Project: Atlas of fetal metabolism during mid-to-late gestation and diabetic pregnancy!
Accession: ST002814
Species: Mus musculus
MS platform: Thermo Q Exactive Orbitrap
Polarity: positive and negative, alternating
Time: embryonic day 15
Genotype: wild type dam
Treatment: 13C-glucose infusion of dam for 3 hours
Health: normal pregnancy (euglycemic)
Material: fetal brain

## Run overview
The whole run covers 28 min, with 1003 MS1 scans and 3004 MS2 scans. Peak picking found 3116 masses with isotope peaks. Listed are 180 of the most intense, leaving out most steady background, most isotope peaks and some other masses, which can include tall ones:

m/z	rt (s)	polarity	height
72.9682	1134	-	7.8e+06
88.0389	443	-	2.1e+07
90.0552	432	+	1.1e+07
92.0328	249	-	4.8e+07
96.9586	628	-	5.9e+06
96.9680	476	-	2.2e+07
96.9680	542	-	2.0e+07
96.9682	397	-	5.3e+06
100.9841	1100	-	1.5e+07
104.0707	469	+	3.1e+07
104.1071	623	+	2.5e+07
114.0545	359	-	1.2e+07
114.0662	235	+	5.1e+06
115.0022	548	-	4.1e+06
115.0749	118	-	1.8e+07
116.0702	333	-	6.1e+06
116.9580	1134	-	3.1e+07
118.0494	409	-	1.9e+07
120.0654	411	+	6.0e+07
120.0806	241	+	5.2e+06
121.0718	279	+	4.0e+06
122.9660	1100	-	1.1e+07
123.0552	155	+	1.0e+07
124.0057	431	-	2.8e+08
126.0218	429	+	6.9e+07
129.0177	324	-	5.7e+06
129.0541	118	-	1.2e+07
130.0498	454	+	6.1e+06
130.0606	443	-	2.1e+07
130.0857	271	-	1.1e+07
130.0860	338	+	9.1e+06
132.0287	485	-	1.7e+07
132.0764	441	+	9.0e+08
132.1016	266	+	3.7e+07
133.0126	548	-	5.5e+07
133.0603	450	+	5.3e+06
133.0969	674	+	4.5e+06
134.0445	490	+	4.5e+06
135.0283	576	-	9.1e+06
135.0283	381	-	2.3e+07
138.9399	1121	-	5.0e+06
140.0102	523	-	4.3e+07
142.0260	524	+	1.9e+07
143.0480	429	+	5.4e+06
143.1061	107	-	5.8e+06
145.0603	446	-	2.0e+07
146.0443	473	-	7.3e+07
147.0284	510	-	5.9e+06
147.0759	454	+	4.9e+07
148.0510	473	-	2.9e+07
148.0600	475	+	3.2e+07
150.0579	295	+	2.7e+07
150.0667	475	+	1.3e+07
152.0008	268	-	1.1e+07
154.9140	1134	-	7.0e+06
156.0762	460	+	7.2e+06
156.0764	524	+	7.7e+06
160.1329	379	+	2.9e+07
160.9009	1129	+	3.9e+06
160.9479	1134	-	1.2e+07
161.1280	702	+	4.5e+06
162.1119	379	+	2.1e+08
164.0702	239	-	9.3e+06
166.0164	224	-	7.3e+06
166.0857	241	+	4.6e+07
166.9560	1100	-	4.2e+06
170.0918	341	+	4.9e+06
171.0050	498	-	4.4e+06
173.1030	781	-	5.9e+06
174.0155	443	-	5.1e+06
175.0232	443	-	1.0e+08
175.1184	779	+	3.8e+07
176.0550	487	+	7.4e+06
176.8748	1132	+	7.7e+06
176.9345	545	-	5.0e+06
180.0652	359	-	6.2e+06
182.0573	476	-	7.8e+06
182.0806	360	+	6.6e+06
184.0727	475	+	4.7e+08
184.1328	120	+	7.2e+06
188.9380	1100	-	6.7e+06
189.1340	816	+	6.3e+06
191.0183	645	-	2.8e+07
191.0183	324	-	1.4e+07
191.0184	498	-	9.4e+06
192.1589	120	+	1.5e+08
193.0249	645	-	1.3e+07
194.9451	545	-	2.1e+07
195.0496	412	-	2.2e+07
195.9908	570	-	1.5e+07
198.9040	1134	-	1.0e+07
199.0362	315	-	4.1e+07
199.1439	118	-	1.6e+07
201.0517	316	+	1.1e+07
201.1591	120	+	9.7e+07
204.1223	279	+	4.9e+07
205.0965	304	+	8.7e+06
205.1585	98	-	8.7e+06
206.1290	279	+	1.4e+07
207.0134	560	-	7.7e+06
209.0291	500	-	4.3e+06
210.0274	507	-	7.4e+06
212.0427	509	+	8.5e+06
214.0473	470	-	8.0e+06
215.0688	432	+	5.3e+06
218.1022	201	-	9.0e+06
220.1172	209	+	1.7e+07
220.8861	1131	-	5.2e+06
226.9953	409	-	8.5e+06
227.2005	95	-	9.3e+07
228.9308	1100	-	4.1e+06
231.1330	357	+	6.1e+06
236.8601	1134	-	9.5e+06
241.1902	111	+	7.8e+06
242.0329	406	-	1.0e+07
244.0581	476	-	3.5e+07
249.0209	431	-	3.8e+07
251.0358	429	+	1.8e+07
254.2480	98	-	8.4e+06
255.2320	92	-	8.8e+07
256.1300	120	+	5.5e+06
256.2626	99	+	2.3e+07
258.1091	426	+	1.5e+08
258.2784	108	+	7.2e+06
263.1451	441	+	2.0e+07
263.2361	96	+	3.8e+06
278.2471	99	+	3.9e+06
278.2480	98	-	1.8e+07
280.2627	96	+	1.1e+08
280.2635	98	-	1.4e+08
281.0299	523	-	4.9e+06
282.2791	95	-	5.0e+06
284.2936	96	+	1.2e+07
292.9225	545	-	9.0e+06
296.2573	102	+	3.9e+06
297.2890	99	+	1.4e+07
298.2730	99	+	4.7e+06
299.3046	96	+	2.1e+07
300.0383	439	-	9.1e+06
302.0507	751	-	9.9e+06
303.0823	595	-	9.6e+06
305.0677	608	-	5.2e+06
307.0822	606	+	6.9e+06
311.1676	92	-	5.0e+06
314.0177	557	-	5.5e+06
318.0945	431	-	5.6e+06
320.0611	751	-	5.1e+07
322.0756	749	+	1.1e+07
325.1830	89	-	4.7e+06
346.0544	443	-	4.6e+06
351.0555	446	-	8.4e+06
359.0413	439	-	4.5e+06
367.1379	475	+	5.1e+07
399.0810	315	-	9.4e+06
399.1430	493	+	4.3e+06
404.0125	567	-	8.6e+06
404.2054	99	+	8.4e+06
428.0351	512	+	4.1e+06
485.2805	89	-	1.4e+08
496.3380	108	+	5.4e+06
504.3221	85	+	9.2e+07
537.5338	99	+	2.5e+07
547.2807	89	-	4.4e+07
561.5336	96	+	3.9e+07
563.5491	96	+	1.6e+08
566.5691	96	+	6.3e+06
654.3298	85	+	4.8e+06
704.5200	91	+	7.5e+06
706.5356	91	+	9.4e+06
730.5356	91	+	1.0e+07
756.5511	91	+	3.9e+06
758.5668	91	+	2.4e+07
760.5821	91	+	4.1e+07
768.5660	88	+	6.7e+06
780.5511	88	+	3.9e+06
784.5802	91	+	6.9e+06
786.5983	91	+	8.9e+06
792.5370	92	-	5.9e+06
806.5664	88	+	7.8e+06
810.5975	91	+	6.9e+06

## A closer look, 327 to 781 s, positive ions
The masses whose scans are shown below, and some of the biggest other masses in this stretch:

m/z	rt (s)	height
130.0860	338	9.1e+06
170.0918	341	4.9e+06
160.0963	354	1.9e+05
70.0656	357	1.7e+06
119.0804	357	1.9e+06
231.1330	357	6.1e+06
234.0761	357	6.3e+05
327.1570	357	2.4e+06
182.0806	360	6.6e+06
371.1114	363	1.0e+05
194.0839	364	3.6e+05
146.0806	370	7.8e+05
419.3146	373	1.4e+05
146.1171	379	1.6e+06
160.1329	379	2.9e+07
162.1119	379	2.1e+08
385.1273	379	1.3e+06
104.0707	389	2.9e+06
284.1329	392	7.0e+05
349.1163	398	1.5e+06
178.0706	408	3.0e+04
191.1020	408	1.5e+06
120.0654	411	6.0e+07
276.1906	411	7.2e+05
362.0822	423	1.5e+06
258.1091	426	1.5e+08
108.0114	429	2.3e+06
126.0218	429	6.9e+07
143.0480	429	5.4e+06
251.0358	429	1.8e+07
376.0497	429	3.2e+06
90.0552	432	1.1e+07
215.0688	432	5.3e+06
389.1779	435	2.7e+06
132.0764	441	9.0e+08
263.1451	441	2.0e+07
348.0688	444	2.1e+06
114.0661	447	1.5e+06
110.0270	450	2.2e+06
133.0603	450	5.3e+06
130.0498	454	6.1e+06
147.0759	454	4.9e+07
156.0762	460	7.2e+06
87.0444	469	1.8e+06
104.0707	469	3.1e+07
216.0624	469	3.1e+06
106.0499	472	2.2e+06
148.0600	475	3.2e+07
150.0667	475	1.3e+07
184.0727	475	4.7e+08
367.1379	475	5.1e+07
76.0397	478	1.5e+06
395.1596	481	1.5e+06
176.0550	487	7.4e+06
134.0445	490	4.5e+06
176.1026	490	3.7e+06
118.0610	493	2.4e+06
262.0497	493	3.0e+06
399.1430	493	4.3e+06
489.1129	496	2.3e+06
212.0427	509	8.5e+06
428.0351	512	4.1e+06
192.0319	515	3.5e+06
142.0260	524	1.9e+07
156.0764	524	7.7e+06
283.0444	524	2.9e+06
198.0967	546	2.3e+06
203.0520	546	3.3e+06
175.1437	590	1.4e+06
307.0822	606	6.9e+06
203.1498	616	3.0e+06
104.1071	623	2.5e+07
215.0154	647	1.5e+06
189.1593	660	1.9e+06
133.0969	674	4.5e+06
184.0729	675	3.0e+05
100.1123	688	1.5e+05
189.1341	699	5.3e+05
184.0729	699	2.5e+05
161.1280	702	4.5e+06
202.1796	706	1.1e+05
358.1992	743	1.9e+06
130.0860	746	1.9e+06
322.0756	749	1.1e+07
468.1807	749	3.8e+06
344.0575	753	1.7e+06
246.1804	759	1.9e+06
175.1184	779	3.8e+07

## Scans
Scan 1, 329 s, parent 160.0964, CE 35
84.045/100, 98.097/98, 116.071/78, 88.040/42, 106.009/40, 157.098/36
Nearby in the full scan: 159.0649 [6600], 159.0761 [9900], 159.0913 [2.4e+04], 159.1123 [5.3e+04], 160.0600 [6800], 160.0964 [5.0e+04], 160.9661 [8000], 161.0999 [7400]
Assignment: Composition C7H14NO3+; not identified further.
Assigned peaks: m/z 84.045 C4H6NO+ (loss of C3H8O2) | m/z 98.097 C6H12N+ (loss of CH2O3) | m/z 116.071 C5H10NO2+ (loss of C2H4O)

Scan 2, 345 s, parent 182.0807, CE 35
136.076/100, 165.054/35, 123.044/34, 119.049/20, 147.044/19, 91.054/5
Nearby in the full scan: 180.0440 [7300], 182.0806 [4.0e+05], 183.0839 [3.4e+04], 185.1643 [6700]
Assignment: Tyrosine, C9H11NO3, [M+H]+, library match (level 2). SMILES O=C(O)C(N)Cc1ccc(O)cc1 Stereochemistry is not determined. Class: Organic acids and derivatives > Carboxylic acids and derivatives.
Assigned peaks: m/z 91.054 C7H7+ (loss of C2H5NO3) | m/z 119.049 C8H7O+ (loss of CH5NO2) | m/z 123.044 C7H7O2+ (loss of C2H5NO) | m/z 136.076 C8H10NO+ (loss of CH2O2) | m/z 147.044 C9H7O2+ (loss of H2O + NH3) | m/z 165.054 C9H9O3+ (loss of NH3)

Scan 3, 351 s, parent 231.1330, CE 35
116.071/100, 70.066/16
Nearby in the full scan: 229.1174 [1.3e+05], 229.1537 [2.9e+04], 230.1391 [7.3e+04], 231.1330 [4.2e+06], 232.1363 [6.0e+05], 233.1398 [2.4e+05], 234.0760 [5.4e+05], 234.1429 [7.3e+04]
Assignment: Composition C10H19N2O4+; not identified further. Class: Carboxylic acids and derivatives.
Assigned peaks: m/z 70.066 C4H8N+ | m/z 116.071 C5H10NO2+

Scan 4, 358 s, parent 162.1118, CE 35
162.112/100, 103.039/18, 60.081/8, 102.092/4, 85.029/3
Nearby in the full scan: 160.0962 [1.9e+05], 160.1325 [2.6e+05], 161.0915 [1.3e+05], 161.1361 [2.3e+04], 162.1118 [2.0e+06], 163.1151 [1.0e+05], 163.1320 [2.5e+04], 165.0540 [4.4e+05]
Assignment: Composition C7H16NO3+; not identified further.
Assigned peaks: m/z 60.081 C3H10N+ | m/z 85.029 C4H5O2+ | m/z 102.092 C5H12NO+ (loss of C2H4O2) | m/z 103.039 C4H7O3+ (loss of C3H9N) | m/z 162.112 C7H16NO3+ precursor

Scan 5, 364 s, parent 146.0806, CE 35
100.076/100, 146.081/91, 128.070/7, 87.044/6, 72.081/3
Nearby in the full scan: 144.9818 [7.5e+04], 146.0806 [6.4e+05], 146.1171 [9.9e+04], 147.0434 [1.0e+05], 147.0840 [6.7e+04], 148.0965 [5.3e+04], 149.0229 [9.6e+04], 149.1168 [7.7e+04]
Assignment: C6H12NO3+; most likely C6H11NO3 as [M+H]+. No structure assigned. Class: Carboxylic acids and derivatives.
Assigned peaks: m/z 87.044 C4H7O2+ (loss of C2H5NO) | m/z 100.076 C5H10NO+ (loss of CH2O2) | m/z 128.070 C6H10NO2+ (loss of H2O) | m/z 146.081 C6H12NO3+ precursor
Chance of each structure for C6H11NO3 [M+H]+: CN1CC(O)CC1C(=O)O 0.30 | O=C(O)C1CCC(O)CN1 0.09 | none of these 0.61

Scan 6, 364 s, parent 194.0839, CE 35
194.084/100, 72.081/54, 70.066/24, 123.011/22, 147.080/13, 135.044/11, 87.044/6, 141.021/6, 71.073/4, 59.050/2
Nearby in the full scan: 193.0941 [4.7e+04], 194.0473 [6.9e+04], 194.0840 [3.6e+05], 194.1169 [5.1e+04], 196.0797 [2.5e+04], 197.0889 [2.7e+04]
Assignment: Best ion formula, uncertain: C7H16NO3S+.
Assigned peaks: m/z 70.066 C4H8N+ | m/z 72.081 C4H10N+ | m/z 87.044 C4H7O2+ | m/z 123.011 C3H7O3S+ (loss of C4H9N) | m/z 194.084 C7H16NO3S+ precursor

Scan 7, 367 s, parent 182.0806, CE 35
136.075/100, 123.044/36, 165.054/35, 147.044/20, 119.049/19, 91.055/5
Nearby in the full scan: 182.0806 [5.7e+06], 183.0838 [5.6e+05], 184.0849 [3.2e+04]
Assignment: C9H11NO3, seen as [M+H]+. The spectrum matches Tyrosine, NC(Cc1ccc(O)cc1)C(=O)O (MSI level 2). (Organic acids and derivatives > Carboxylic acids and derivatives).
Assigned peaks: m/z 91.055 C7H7+ (loss of C2H5NO3) | m/z 119.049 C8H7O+ (loss of CH5NO2) | m/z 123.044 C7H7O2+ (loss of C2H5NO) | m/z 136.075 C8H10NO+ (loss of CH2O2) | m/z 147.044 C9H7O2+ (loss of H2O + NH3) | m/z 165.054 C9H9O3+ (loss of NH3)

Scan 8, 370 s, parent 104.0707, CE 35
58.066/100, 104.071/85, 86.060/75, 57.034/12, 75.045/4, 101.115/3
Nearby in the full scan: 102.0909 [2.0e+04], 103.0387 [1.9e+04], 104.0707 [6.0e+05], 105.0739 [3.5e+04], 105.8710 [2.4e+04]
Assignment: [M+H]+ of C4H9NO2, probably 3-aminoisobutanoic acid, CC(CN)C(=O)O.
Assigned peaks: m/z 57.034 C3H5O+ (loss of CH5NO) | m/z 58.066 C3H8N+ (loss of CH2O2) | m/z 75.045 C3H7O2+ (loss of CH3N) | m/z 86.060 C4H8NO+ (loss of H2O) | m/z 104.071 C4H10NO2+ precursor
Chance of each structure for C4H9NO2 [M+H]+: 3-aminoisobutanoic acid, CC(CN)C(=O)O 0.70 | none of these 0.30

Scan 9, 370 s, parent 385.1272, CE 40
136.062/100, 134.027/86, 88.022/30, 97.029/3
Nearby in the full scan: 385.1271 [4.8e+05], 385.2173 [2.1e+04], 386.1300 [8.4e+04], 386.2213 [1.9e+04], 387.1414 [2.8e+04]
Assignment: [M+H]+ of C14H20N6O5S: S-adenosylhomocysteine, Nc1ncnc2c1ncn2C1OC(CSCCC(N)C(=O)O)C(O)C1O. Class: 5'-deoxyribonucleosides.
Assigned peaks: m/z 88.022 C3H6NS+ | m/z 134.027 C4H8NO2S+ from *SCCC(N)C(=O)O | m/z 136.062 C5H6N5+ protonated adenine
Chance of each structure for C14H20N6O5S [M+H]+: S-adenosylhomocysteine, Nc1ncnc2c1ncn2C1OC(CSCCC(N)C(=O)O)C(O)C1O 0.91 | none of these 0.09

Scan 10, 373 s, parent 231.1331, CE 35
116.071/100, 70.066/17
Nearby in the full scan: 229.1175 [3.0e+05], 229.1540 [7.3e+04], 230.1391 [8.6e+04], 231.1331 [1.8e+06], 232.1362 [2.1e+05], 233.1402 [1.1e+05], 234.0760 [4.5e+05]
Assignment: Composition C10H19N2O4+; not identified further. Class: Carboxylic acids and derivatives.
Assigned peaks: m/z 70.066 C4H8N+ | m/z 116.071 C5H10NO2+

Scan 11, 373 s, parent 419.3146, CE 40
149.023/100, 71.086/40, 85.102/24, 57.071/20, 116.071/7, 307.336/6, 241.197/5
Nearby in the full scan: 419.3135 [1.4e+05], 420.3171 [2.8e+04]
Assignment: C26H43O4+; most likely C26H42O4 as [M+H]+. No structure assigned. Class: Benzene and substituted derivatives.
Assigned peaks: m/z 57.071 C4H9+ | m/z 71.086 C5H11+ | m/z 85.102 C6H13+ | m/z 149.023 C8H5O3+

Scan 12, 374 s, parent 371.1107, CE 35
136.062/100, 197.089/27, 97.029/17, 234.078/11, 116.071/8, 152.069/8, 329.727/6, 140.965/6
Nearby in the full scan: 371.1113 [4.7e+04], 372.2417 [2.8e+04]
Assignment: Fragments with one fitting formula: 136.062 C5H6N5+, 116.071 C5H10NO2+, 97.029 C5H5O2+. Formula: undetermined. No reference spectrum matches.

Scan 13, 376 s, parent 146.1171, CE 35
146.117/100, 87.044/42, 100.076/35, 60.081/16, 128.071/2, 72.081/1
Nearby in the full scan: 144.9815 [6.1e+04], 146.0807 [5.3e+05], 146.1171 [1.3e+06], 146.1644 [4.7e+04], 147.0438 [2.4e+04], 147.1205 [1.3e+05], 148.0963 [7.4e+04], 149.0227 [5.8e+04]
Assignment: Composition C7H16NO2+; not identified further.
Assigned peaks: m/z 60.081 C3H10N+ (loss of C4H6O2) | m/z 87.044 C4H7O2+ (loss of C3H9N) | m/z 100.076 C5H10NO+ (loss of C2H6O) | m/z 146.117 C7H16NO2+ precursor

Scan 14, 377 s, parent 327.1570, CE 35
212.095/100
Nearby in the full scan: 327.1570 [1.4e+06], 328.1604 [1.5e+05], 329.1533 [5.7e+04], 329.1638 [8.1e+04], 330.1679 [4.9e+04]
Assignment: Formula candidates: C12H27N2O6S+, score 0.79. If right, neutral C12H26N2O6S, [M+H]+. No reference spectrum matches.

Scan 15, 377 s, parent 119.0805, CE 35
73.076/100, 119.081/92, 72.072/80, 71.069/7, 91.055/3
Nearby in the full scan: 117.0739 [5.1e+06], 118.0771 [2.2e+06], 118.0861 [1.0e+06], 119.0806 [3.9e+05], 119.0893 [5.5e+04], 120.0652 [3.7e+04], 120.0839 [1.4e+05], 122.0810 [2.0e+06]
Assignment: Losses from the precursor: CH2O2 to 73.076. Fragments with one fitting formula: 73.076 C3H9N2+. Formula: undetermined. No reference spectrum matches.

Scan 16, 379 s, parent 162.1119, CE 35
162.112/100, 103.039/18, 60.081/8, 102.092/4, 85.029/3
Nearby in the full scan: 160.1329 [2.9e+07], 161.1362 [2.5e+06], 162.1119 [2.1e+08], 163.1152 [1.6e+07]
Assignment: Composition C7H16NO3+; not identified further.
Assigned peaks: m/z 60.081 C3H10N+ | m/z 85.029 C4H5O2+ | m/z 102.092 C5H12NO+ (loss of C2H4O2) | m/z 103.039 C4H7O3+ (loss of C3H9N) | m/z 162.112 C7H16NO3+ precursor

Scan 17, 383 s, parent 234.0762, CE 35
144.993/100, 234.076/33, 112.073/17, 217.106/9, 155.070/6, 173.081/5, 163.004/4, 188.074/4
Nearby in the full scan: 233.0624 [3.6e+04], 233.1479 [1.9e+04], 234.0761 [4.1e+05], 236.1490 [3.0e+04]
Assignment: Tentatively C[N+](C)(CCO)CCCS(=O)(=O)[O-] (C7H17NO4S, [M+Na]+). Class: Organic sulfonic acids and derivatives.
Assigned peaks: m/z 112.073 C4H11NNaO+ | m/z 144.993 C3H6NaO3S+ (loss of C4H11NO) | m/z 163.004 C3H8NaO4S+ (loss of C4H9N) | m/z 234.076 C7H17NNaO4S+ precursor
Chance of each structure for C7H17NO4S [M+Na]+: C[N+](C)(CCO)CCCS(=O)(=O)[O-] 0.58 | none of these 0.42

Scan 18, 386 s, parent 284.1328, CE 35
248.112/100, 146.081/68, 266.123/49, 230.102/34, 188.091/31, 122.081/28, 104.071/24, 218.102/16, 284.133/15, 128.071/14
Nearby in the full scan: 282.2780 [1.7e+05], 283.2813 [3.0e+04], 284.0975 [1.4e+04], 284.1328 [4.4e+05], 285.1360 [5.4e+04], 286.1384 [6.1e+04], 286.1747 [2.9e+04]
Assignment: C10H21NO8, [M+H]+: O=CC(NCC(O)C(O)CO)C(O)C(O)C(O)CO or an isomer (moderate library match).
Assigned peaks: m/z 104.071 C4H10NO2+ | m/z 122.081 C4H12NO3+ | m/z 128.071 C6H10NO2+ | m/z 146.081 C6H12NO3+ | m/z 188.091 C8H14NO4+ | m/z 218.102 C9H16NO5+ | m/z 230.102 C10H16NO5+ (loss of 3 H2O) | m/z 248.112 C10H18NO6+ (loss of 2 H2O) | m/z 266.123 C10H20NO7+ (loss of H2O) | m/z 284.133 C10H22NO8+ precursor

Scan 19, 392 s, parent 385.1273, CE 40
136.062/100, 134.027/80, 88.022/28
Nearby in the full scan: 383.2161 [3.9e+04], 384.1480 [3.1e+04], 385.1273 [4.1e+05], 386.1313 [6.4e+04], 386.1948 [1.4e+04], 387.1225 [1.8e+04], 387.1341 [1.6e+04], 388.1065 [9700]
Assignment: [M+H]+ of C14H20N6O5S: S-adenosylhomocysteine, Nc1ncnc2c1ncn2C1OC(CSCCC(N)C(=O)O)C(O)C1O. Class: 5'-deoxyribonucleosides.
Assigned peaks: m/z 88.022 C3H6NS+ | m/z 134.027 C4H8NO2S+ from *SCCC(N)C(=O)O | m/z 136.062 C5H6N5+ protonated adenine
Chance of each structure for C14H20N6O5S [M+H]+: S-adenosylhomocysteine, Nc1ncnc2c1ncn2C1OC(CSCCC(N)C(=O)O)C(O)C1O 0.91 | none of these 0.09

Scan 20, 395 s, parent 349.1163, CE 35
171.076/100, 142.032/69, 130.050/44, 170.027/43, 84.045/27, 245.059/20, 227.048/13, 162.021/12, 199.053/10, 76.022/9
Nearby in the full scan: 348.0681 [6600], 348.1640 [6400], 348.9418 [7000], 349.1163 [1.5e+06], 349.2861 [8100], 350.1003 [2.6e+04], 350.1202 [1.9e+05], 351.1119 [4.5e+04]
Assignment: C12H21N4O6S+; most likely C12H20N4O6S as [M+H]+. No structure assigned. Class: Carboxylic acids and derivatives.
Assigned peaks: m/z 76.022 C2H6NS+ | m/z 84.045 C4H6NO+ | m/z 130.050 C5H8NO3+ | m/z 142.032 C6H8NOS+ | m/z 162.021 C5H8NO3S+ | m/z 170.027 C7H8NO2S+ | m/z 171.076 C7H11N2O3+ | m/z 199.053 C8H11N2O2S+ | m/z 227.048 C9H11N2O3S+ | m/z 245.059 C9H13N2O4S+

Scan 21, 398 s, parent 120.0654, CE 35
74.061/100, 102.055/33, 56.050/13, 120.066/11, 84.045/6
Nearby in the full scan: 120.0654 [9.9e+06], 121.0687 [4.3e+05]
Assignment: C4H10NO3+; most likely C4H9NO3 as [M+H]+. No structure assigned. Class: Carboxylic acids and derivatives.
Assigned peaks: m/z 56.050 C3H6N+ (loss of CH2O2 + H2O) | m/z 74.061 C3H8NO+ (loss of CH2O2) | m/z 84.045 C4H6NO+ (loss of 2 H2O) | m/z 102.055 C4H8NO2+ (loss of H2O) | m/z 120.066 C4H10NO3+ precursor
Chance of each structure for C4H9NO3 [M+H]+: threonine, CC(O)C(N)C(=O)O 0.16 | none of these 0.84

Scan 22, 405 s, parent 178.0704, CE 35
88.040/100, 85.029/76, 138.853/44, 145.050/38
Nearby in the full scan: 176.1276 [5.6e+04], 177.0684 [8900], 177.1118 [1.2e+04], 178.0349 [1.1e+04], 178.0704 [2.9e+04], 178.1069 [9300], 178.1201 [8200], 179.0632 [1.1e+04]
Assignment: Composition C6H12NO5+; not identified further.
Assigned peaks: m/z 85.029 C4H5O2+ (loss of C2H7NO3) | m/z 88.040 C3H6NO2+ (loss of C3H6O3)

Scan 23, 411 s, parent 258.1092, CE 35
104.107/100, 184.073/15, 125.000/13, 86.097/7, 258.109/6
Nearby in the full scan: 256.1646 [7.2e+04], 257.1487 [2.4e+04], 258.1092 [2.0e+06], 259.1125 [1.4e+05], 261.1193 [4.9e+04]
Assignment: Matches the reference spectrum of Glycero-3-phosphocholine. Formula C8H20NO6P, ion [M+H]+, structure C[N+](C)(C)CCOP(=O)([O-])OCC(O)CO. Class: Lipids and lipid-like molecules / Glycerophospholipids.
Assigned peaks: m/z 86.097 C5H12N+ | m/z 104.107 C5H14NO+ | m/z 125.000 C2H6O4P+ | m/z 184.073 C5H15NO4P+ (loss of C3H6O2) | m/z 258.109 C8H21NO6P+ precursor

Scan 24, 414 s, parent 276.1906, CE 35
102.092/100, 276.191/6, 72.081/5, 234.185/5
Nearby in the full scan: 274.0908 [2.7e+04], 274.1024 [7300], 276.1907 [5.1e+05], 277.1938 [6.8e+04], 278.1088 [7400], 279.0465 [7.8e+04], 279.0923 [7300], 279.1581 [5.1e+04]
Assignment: C12H26N3O4+; most likely C12H25N3O4 as [M+H]+. No structure assigned. Class: Carboxylic acids and derivatives.
Assigned peaks: m/z 72.081 C4H10N+ | m/z 102.092 C5H12NO+ | m/z 276.191 C12H26N3O4+ precursor

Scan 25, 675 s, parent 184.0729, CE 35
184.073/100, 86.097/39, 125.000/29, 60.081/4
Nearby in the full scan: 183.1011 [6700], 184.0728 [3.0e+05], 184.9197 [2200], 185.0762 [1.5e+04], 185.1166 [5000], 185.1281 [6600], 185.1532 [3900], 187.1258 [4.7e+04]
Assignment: [M]+ of C5H15NO4P: Phosphocholine, C[N+](C)(C)CCOP(=O)([O-])O.
Assigned peaks: m/z 60.081 C3H10N+ protonated trimethylamine | m/z 86.097 C5H12N+ (loss of H3PO4) | m/z 125.000 C2H6O4P+ (loss of C3H9N) | m/z 184.073 C5H15NO4P+ precursor
Chance of each structure for C5H14NO4P [M]+: Phosphocholine, C[N+](C)(C)CCOP(=O)([O-])O 0.96 | none of these 0.04

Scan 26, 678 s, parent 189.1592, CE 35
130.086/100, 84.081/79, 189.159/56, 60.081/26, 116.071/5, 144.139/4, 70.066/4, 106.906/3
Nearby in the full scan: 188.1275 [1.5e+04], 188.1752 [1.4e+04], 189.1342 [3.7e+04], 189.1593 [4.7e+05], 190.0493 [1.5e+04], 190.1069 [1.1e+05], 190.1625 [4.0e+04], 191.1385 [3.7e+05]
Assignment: Composition C9H21N2O2+; not identified further. Class: Carboxylic acids and derivatives.
Assigned peaks: m/z 60.081 C3H10N+ | m/z 84.081 C5H10N+ | m/z 116.071 C5H10NO2+ (loss of C4H11N) | m/z 130.086 C6H12NO2+ (loss of C3H9N) | m/z 189.159 C9H21N2O2+ precursor

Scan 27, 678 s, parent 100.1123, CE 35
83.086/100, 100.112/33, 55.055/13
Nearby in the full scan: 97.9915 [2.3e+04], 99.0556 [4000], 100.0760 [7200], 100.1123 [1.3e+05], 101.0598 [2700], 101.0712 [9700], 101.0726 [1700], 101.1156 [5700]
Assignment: Composition C6H14N+; not identified further.
Assigned peaks: m/z 55.055 C4H7+ (loss of C2H7N) | m/z 83.086 C6H11+ (loss of NH3) | m/z 100.112 C6H14N+ precursor

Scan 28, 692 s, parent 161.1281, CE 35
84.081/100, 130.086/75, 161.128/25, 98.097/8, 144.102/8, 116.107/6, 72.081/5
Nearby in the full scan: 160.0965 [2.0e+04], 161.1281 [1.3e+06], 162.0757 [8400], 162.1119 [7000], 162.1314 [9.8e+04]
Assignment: N-Methyllysine, C7H16N2O2, [M+H]+, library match (level 2). SMILES CNCCCCC(N)C(=O)O. Compound class: Organic acids and derivatives / Carboxylic acids and derivatives.
Assigned peaks: m/z 84.081 C5H10N+ (loss of C2H7NO2) | m/z 98.097 C6H12N+ (loss of CH5NO2) | m/z 116.107 C6H14NO+ (loss of CH3NO) | m/z 130.086 C6H12NO2+ (loss of CH5N) | m/z 144.102 C7H14NO2+ (loss of NH3) | m/z 161.128 C7H17N2O2+ precursor

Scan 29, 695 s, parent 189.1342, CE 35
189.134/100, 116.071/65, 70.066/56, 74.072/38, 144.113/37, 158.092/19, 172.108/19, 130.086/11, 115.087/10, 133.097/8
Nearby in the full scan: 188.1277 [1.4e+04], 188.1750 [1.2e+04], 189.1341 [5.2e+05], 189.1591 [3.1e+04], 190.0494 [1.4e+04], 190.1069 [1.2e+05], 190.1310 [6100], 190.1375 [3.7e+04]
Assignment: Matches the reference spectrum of Targinine. Formula C7H16N4O2, ion [M+H]+, structure CNC(=N)NCCCC(N)C(=O)O. (Organic acids and derivatives / Carboxylic acids and derivatives).
Assigned peaks: m/z 70.066 C4H8N+ | m/z 115.087 C5H11N2O+ (loss of C2H6N2O) | m/z 116.071 C5H10NO2+ from *CCCC(N)C(=O)O | m/z 133.097 C5H13N2O2+ from *NCCCC(N)C(=O)O | m/z 144.113 C6H14N3O+ (loss of CH3NO) | m/z 158.092 C6H12N3O2+ (loss of CH5N) | m/z 172.108 C7H14N3O2+ (loss of NH3) | m/z 189.134 C7H17N4O2+ precursor

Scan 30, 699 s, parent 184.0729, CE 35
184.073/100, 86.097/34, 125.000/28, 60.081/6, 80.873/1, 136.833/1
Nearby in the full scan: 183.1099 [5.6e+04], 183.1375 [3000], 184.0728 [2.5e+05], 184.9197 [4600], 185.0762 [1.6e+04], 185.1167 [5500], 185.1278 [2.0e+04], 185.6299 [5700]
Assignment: [M]+ of C5H15NO4P: Phosphocholine, C[N+](C)(C)CCOP(=O)([O-])O.
Assigned peaks: m/z 60.081 C3H10N+ protonated trimethylamine | m/z 86.097 C5H12N+ (loss of H3PO4) | m/z 125.000 C2H6O4P+ (loss of C3H9N) | m/z 184.073 C5H15NO4P+ precursor
Chance of each structure for C5H14NO4P [M]+: Phosphocholine, C[N+](C)(C)CCOP(=O)([O-])O 0.96 | none of these 0.04

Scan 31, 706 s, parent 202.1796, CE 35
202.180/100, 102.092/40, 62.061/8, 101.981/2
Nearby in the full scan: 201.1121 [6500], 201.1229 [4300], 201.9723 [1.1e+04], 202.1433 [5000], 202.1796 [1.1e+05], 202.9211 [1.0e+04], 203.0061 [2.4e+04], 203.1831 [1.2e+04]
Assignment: Composition C11H24NO2+; not identified further.
Assigned peaks: m/z 62.061 C2H8NO+ | m/z 102.092 C5H12NO+ | m/z 202.180 C11H24NO2+ precursor
Chance of each structure for C11H23NO2 [M+H]+: 4-Hydroxy-1-(2-hydroxyethyl)-2,2,6,6-tetramethylpiperidine, CC1(C)CC(O)CC(C)(C)N1CCO 0.23 | none of these 0.77

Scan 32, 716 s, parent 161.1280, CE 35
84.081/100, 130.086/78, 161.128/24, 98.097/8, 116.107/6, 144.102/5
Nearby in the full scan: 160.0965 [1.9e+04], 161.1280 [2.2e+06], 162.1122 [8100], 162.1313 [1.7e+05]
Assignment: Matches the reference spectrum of N-Methyllysine. Formula C7H16N2O2, ion [M+H]+, structure CNCCCCC(N)C(=O)O. Isomers are not excluded. Belongs to Organic acids and derivatives > Carboxylic acids and derivatives.
Assigned peaks: m/z 84.081 C5H10N+ (loss of C2H7NO2) | m/z 98.097 C6H12N+ (loss of CH5NO2) | m/z 116.107 C6H14NO+ (loss of CH3NO) | m/z 130.086 C6H12NO2+ (loss of CH5N) | m/z 144.102 C7H14NO2+ (loss of NH3) | m/z 161.128 C7H17N2O2+ precursor

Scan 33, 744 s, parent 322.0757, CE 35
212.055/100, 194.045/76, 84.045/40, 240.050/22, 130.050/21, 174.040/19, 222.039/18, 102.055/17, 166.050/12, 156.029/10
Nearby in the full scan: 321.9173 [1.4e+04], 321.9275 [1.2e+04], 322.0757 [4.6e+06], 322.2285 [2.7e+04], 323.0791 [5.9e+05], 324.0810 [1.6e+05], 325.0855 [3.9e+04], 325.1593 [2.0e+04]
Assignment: C11H16NO10+; most likely C11H15NO10 as [M+H]+. No structure assigned. Class: Carboxylic acids and derivatives.
Assigned peaks: m/z 84.045 C4H6NO+ | m/z 102.055 C4H8NO2+ | m/z 130.050 C5H8NO3+ | m/z 156.029 C6H6NO4+ | m/z 166.050 C8H8NO3+ | m/z 174.040 C6H8NO5+ | m/z 194.045 C9H8NO4+ | m/z 212.055 C9H10NO5+ | m/z 222.039 C10H8NO5+ | m/z 240.050 C10H10NO6+

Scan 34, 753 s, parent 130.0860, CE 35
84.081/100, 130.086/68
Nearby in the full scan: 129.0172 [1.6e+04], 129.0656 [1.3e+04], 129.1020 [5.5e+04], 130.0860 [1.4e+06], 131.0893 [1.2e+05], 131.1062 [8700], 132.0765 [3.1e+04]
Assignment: C6H12NO2+; most likely C6H11NO2 as [M+H]+. No structure assigned. Class: Carboxylic acids and derivatives.
Assigned peaks: m/z 84.081 C5H10N+ (loss of CH2O2) | m/z 130.086 C6H12NO2+ precursor
Chance of each structure for C6H11NO2 [M+H]+: Pipecolic acid, O=C(O)C1CCCCN1 0.10 | cycloleucine, NC1(C(=O)O)CCCC1 0.05 | none of these 0.85

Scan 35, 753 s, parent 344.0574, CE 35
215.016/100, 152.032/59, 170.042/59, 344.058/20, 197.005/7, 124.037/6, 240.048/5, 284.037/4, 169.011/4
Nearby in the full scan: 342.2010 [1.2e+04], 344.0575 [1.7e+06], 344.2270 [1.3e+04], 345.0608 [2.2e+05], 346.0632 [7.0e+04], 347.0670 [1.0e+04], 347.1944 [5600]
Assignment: Elutes with scan 33, and the two masses fit one molecule, C11H15NO10, as [M+H]+ there and [M+Na]+ here. The ion is then C11H15NNaO10+.
Assigned peaks: m/z 124.037 C4H7NNaO2+ | m/z 152.032 C5H7NNaO3+ | m/z 170.042 C5H9NNaO4+ | m/z 197.005 C6H6NaO6+ | m/z 215.016 C6H8NaO7+ | m/z 240.048 C8H11NNaO6+ | m/z 284.037 C9H11NNaO8+ (loss of C2H4O2) | m/z 344.058 C11H15NNaO10+ precursor

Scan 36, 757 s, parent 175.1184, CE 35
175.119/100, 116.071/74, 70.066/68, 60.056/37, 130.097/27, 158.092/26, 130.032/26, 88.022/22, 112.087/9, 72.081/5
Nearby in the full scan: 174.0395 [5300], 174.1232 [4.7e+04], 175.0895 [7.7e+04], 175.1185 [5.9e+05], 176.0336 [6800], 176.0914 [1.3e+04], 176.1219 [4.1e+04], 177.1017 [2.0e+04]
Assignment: Arginine, C6H14N4O2, [M+H]+, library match (level 2). SMILES OC(=O)C(N)CCCNC(=N)N No standard was run, so an isomer is possible. (Organic acids and derivatives > Carboxylic acids and derivatives).
Assigned peaks: m/z 70.066 C4H8N+ | m/z 72.081 C4H10N+ | m/z 112.087 C5H10N3+ (loss of CH5NO2) | m/z 116.071 C5H10NO2+ from *CCCC(N)C(=O)O | m/z 130.097 C5H12N3O+ (loss of CH3NO) | m/z 158.092 C6H12N3O2+ (loss of NH3) | m/z 175.119 C6H15N4O2+ precursor

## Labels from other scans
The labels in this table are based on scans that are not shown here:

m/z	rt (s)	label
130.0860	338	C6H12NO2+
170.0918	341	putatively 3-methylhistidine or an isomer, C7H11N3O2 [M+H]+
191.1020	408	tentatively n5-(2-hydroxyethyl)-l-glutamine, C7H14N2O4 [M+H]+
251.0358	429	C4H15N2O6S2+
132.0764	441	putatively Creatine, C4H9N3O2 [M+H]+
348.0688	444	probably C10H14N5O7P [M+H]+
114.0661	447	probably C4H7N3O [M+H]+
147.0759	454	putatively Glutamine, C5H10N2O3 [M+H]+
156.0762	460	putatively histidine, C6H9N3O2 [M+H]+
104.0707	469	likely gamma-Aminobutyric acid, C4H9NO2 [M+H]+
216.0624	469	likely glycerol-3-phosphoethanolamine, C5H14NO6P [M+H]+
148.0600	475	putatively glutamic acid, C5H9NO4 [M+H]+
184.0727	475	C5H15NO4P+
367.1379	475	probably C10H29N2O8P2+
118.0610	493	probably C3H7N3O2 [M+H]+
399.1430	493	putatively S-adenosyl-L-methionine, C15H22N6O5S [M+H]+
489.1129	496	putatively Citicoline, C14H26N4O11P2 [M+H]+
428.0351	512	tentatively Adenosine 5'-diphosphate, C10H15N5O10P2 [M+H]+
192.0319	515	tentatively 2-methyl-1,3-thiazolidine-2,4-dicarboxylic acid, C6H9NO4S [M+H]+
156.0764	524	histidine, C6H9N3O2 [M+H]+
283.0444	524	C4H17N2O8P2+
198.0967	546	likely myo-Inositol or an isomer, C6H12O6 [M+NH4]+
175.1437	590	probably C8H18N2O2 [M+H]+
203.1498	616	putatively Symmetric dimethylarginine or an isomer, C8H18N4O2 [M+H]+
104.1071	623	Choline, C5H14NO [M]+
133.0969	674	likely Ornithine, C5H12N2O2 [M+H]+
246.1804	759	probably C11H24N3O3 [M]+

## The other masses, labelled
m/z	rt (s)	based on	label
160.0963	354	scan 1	C7H14NO3+
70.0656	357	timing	probably an in-source fragment of the molecule that gives 231.1330 (C10H19N2O4+)
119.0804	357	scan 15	not assigned
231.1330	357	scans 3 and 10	C10H19N2O4+
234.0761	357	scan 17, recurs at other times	tentatively C[N+](C)(CCO)CCCS(=O)(=O)[O-], C7H17NO4S [M+Na]+, usually a lab contaminant (perhaps background, or a peak's tail)
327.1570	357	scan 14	not assigned
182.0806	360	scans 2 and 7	putatively Tyrosine, C9H11NO3 [M+H]+
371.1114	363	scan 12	not assigned
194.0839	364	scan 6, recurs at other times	tentatively C7H16NO3S+ (perhaps background, or a peak's tail)
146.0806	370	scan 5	probably C6H11NO3 [M+H]+
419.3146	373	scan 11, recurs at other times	probably C26H42O4 [M+H]+ (perhaps background, or a peak's tail)
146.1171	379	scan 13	C7H16NO2+
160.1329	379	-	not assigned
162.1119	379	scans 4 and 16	C7H16NO3+
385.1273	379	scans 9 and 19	S-adenosylhomocysteine, C14H20N6O5S [M+H]+
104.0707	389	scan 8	likely 3-aminoisobutanoic acid, C4H9NO2 [M+H]+
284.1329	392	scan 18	tentatively O=CC(NCC(O)C(O)CO)C(O)C(O)C(O)CO or an isomer, C10H21NO8 [M+H]+
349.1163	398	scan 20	probably C12H20N4O6S [M+H]+
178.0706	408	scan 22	C6H12NO5+
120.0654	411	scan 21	probably C4H9NO3 [M+H]+
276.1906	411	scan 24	probably C12H25N3O4 [M+H]+
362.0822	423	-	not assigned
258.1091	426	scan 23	putatively Glycero-3-phosphocholine, C8H20NO6P [M+H]+
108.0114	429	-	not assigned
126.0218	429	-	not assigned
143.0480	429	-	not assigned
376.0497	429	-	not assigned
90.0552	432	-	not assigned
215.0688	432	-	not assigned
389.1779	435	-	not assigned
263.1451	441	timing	probably [2M+H]+ of the molecule that gives 132.0764 (putatively Creatine)
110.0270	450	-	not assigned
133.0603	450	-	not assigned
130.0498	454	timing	probably [M+H-NH3]+ of the molecule that gives 147.0759 (putatively Glutamine)
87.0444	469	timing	probably [M+H-NH3]+ of the molecule that gives 104.0707 (likely gamma-Aminobutyric acid)
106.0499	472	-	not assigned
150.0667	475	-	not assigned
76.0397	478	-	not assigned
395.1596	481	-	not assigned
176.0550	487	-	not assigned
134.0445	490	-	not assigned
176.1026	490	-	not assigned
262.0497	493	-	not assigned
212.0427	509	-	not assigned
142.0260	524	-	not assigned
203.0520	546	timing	probably [M+Na]+ of the molecule that gives 198.0967 (likely myo-Inositol or an isomer)
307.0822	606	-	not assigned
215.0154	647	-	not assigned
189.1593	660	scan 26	C9H21N2O2+
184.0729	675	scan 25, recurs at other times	Phosphocholine, C5H15NO4P [M]+ (perhaps background, or a peak's tail)
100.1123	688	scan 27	C6H14N+
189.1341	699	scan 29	putatively Targinine, C7H16N4O2 [M+H]+
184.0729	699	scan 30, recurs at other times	Phosphocholine, C5H15NO4P [M]+ (perhaps background, or a peak's tail)
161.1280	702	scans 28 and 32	putatively N-Methyllysine, C7H16N2O2 [M+H]+
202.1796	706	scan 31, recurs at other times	C11H24NO2+ (perhaps background, or a peak's tail)
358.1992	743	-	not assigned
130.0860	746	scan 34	probably C6H11NO2 [M+H]+
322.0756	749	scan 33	probably C11H15NO10 [M+H]+
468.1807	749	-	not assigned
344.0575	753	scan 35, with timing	probably [M+Na]+ of the molecule that gives 322.0756 (C11H15NO10)
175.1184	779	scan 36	putatively Arginine, C6H14N4O2 [M+H]+

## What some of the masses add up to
- At 441 s, 2 masses probably come from one molecule, putatively Creatine (C4H9N3O2): 132.0764 [M+H]+ and 263.1451 [2M+H]+.
- At 454 s, 2 masses probably come from one molecule, putatively Glutamine (C5H10N2O3): 147.0759 [M+H]+ and 130.0498 [M+H-NH3]+.
- At 469 s, 2 masses probably come from one molecule, likely gamma-Aminobutyric acid (C4H9NO2): 104.0707 [M+H]+ and 87.0444 [M+H-NH3]+.
- At 546 s, 2 masses probably come from one molecule, likely myo-Inositol or an isomer (C6H12O6): 198.0967 [M+NH4]+ and 203.0520 [M+Na]+.
- At 749 s, 2 masses probably come from one molecule, C11H15NO10: 322.0756 [M+H]+ and 344.0575 [M+Na]+.